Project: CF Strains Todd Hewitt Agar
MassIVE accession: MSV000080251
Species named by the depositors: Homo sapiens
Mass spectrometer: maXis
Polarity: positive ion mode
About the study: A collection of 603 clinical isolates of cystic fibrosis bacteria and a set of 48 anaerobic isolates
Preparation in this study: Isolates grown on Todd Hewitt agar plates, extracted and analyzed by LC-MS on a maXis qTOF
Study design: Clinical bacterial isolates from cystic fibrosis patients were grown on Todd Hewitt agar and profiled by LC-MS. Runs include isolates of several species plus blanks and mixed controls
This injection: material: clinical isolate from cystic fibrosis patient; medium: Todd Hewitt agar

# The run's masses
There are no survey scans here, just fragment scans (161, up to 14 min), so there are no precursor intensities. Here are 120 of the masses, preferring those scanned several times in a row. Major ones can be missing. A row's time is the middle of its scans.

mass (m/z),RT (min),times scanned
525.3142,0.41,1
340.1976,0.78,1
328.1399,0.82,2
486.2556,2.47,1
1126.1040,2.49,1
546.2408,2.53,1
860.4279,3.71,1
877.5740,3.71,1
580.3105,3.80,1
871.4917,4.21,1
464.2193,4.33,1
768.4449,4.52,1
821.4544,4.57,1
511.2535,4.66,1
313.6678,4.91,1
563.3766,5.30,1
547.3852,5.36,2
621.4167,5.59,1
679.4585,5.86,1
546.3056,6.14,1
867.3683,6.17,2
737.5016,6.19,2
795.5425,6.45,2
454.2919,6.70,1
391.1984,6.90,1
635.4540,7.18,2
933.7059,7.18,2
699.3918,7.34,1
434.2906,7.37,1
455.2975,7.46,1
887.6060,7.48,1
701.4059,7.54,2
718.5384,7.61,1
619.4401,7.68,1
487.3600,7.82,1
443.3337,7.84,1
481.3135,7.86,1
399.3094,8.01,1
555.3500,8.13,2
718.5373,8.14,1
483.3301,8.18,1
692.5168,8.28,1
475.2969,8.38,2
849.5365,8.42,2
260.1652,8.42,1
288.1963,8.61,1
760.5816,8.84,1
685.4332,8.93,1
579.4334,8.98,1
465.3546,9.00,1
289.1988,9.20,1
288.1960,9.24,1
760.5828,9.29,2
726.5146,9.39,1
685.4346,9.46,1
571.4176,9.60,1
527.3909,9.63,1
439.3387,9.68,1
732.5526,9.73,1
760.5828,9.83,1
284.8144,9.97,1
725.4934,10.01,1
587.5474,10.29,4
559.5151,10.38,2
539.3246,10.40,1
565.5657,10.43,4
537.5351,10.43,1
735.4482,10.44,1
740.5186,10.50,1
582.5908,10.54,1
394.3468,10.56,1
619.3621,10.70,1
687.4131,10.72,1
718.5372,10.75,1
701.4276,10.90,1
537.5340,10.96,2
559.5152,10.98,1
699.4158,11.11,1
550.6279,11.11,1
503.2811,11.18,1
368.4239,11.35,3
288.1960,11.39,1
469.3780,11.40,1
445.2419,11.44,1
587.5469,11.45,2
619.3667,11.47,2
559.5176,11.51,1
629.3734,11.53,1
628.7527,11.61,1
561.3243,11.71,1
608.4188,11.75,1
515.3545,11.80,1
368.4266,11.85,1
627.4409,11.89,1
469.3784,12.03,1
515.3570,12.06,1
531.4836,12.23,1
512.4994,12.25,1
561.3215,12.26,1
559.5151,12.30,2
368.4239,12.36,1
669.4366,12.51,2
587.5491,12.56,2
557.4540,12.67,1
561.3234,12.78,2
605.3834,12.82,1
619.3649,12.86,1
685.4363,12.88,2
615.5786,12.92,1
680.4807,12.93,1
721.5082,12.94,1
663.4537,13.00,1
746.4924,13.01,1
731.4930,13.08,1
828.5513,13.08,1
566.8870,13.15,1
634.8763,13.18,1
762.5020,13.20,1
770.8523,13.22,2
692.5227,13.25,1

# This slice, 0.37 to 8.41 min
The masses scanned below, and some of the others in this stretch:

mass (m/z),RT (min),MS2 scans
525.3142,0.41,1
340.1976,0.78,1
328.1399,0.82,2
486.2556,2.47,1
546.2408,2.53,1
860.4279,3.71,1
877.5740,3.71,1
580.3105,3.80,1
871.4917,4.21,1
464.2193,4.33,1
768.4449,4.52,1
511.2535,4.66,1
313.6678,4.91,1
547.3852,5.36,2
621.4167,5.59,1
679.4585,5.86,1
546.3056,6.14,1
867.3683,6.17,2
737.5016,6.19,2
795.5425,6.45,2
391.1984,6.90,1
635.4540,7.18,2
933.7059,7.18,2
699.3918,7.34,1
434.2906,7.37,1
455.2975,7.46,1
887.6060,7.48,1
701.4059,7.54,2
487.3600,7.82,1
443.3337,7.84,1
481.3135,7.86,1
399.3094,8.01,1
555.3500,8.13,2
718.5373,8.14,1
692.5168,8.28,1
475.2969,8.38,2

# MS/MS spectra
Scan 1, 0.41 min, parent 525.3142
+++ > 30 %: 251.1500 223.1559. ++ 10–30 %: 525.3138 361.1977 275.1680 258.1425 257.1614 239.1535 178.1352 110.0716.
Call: Best ion formula, uncertain: C23H41N8O6+. Confidence 0.55.
Peak assignments: 110.0716 C5H8N3+ | 239.1535 C16H19N2+ | 525.3138 C23H41N8O6+ (precursor)

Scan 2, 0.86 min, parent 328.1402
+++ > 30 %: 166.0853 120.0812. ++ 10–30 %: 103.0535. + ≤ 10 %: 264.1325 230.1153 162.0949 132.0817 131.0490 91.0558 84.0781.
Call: Likely formula C15H21NO7 ([M+H]+, ion C15H22NO7+). Confidence 0.83. Likely class: Carboxylic acids and derivatives.
Peak assignments: 103.0535 C8H7+ | 120.0812 C8H10N+ | 131.0490 C9H7O+ | 132.0817 C9H10N+ | 166.0853 C9H12NO2+ | 230.1153 C14H16NO2+

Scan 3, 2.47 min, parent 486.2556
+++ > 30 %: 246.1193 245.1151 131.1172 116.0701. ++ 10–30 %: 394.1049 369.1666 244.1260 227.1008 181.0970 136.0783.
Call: Best ion formula, uncertain: C21H36N5O8+. Confidence 0.58.
Peak assignments: 116.0701 C5H10NO2+ | 131.1172 C6H15N2O+ | 181.0970 C9H13N2O2+ | 227.1008 C10H15N2O4+ | 244.1260 C5H18N5O6+

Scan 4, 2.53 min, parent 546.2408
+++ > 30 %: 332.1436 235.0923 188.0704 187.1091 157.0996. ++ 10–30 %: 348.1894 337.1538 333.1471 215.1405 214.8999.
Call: Likely formula C22H35N5O11 ([M+H]+, ion C22H36N5O11+). Confidence 0.91. Likely class: Polypeptides. This scan alone may not settle the call.
Peak assignments: 157.0996 C12H13+ | 188.0704 C11H10NO2+ | 235.0923 C8H15N2O6+ | 332.1436 C13H22N3O7+ | 337.1538 C20H21N2O3+
Candidates for C22H35N5O11 [M+H]+, with the chance of each: 19% CC(C)C(NC(=O)C(N)CC(=O)O)C(=O)N1CCCC1C(=O)NC(CO)C(=O)NC(CCC(=O)O)C(=O)O (in silico) | 81% other

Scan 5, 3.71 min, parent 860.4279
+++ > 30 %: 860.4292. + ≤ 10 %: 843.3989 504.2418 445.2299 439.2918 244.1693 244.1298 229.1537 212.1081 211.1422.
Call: Likely formula C41H59N9O10 ([M+Na]+, ion C41H59N9NaO10+). This ion alone may not settle the call. Confidence 0.72.
Peak assignments: 244.1693 C16H22NO+ | 843.3989 C41H56N8NaO10+ | 860.4292 C41H59N9NaO10+ (precursor)

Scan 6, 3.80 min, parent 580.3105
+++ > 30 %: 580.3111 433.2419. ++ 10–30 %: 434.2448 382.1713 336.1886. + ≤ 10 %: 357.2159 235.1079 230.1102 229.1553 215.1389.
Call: Best ion formula, uncertain: C29H43N5NaO6+. This ion alone may not settle the call. Confidence 0.69.

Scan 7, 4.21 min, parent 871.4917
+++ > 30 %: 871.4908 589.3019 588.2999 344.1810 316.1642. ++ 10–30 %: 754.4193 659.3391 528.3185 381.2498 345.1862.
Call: Best ion formula, uncertain: C43H67N8O11+. This scan alone may not settle the call. Confidence 0.74.
Peak assignments: 316.1642 C17H22N3O3+ | 871.4908 C43H67N8O11+ (precursor)

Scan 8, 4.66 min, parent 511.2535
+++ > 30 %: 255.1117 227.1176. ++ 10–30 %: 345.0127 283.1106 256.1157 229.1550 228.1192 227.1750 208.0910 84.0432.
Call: Likely formula C27H34N4O6 ([M+H]+, ion C27H35N4O6+). This scan alone may not settle the call. Confidence 0.88.
Peak assignments: 84.0432 C4H6NO+ | 208.0910 C6H14N3O5+ | 227.1176 C14H15N2O+ | 227.1750 C12H23N2O2+ | 229.1550 C11H21N2O3+ | 255.1117 C15H15N2O2+

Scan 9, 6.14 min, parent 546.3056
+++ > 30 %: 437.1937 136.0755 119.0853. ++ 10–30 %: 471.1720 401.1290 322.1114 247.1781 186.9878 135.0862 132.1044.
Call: Small ions: 119.0853 C9H11+. Formula: undetermined. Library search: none.

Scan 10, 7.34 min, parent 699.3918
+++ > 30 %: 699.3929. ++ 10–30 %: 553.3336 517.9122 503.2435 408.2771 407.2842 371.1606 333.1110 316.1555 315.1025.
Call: The ion is C34H60NaO13+. This scan alone may not settle the call.

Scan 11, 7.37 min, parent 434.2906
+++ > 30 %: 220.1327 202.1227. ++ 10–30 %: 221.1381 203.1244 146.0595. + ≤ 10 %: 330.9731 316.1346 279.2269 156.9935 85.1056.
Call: Best ion formula, uncertain: C25H40NO5+. Confidence 0.69.
Peak assignments: 146.0595 C9H8NO+ | 202.1227 C13H16NO+ | 220.1327 C13H18NO2+

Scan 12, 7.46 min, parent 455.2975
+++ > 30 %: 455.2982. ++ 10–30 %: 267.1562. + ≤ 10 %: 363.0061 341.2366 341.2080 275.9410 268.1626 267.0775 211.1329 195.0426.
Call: Best ion formula, uncertain: C23H44NaO7+. This scan alone may not settle the call. Confidence 0.78.
Peak assignments: 211.1329 C12H19O3+ | 267.1562 C13H24NaO4+ | 455.2982 C23H44NaO7+ (precursor)

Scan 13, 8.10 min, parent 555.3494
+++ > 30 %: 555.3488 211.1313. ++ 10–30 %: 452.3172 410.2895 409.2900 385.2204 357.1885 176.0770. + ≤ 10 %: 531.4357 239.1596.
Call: Best ion formula, uncertain: C28H52NaO9+. This scan alone may not settle the call.

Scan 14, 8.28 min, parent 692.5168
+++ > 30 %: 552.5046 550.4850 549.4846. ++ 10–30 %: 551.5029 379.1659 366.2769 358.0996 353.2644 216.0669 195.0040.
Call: Likely formula C37H74NO8P ([M+H]+, ion C37H75NO8P+). This scan alone may not settle the call. Confidence 0.83.
Peak assignments: 195.0040 C5H8O6P+ | 549.4846 C35H65O4+ | 551.5029 C35H67O4+

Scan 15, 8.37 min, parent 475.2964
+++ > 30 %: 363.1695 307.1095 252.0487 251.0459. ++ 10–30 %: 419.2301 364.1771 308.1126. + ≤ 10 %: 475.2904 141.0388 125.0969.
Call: Best ion formula, uncertain: C28H44O4P+. This scan alone may not settle the call. Confidence 0.84.
Peak assignments: 125.0969 C8H13O+ | 251.0459 C12H12O4P+ | 307.1095 C16H20O4P+ | 363.1695 C20H28O4P+ | 419.2301 C24H36O4P+ | 475.2904 C28H44O4P+ (precursor)
Candidates for C28H43O4P [M+H]+, with the chance of each: 15% CC(C)(C)CC(C)(C)c1ccc(OP(=O)(O)Oc2ccc(C(C)(C)CC(C)(C)C)cc2)cc1 | 9% bis(4-tert-butylphenyl) 2-ethylhexyl phosphate, CCCCC(CC)COP(=O)(Oc1ccc(C(C)(C)C)cc1)Oc1ccc(C(C)(C)C)cc1 | 5% bis(4-octylphenyl) hydrogen phosphate, CCCCCCCCc1ccc(OP(=O)(O)Oc2ccc(CCCCCCCC)cc2)cc1 | 4% bis(2,4-ditert-butylphenyl) hydrogen phosphate, CC(C)(C)c1ccc(OP(=O)(O)Oc2ccc(C(C)(C)C)cc2C(C)(C)C)c(C(C)(C)C)c1 | 67% other

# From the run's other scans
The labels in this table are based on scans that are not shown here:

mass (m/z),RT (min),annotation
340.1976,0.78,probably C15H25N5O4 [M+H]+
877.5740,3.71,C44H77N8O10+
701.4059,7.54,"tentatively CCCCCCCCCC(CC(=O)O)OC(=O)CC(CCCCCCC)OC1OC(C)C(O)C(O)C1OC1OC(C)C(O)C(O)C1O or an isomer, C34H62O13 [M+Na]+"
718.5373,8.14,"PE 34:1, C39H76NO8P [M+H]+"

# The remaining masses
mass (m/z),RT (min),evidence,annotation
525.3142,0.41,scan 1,tentatively C23H41N8O6+
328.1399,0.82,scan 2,probably C15H21NO7 [M+H]+
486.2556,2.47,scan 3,tentatively C21H36N5O8+
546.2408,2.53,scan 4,probably C22H35N5O11 [M+H]+
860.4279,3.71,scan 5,probably C41H59N9O10 [M+Na]+
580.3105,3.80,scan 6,tentatively C29H43N5NaO6+
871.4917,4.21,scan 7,tentatively C43H67N8O11+
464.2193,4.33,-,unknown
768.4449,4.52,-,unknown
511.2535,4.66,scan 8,probably C27H34N4O6 [M+H]+
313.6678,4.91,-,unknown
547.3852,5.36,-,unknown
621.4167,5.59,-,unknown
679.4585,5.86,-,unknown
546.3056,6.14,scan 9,unknown
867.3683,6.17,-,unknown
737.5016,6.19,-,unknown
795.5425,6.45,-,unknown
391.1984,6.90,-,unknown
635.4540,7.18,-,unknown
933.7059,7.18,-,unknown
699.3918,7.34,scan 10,probably C34H60NaO13+
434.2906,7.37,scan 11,tentatively C25H40NO5+
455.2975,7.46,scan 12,tentatively C23H44NaO7+
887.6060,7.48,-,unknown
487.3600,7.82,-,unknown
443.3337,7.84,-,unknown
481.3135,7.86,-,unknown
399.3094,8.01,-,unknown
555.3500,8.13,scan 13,tentatively C28H52NaO9+
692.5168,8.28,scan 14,probably C37H74NO8P [M+H]+
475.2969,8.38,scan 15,tentatively C28H44O4P+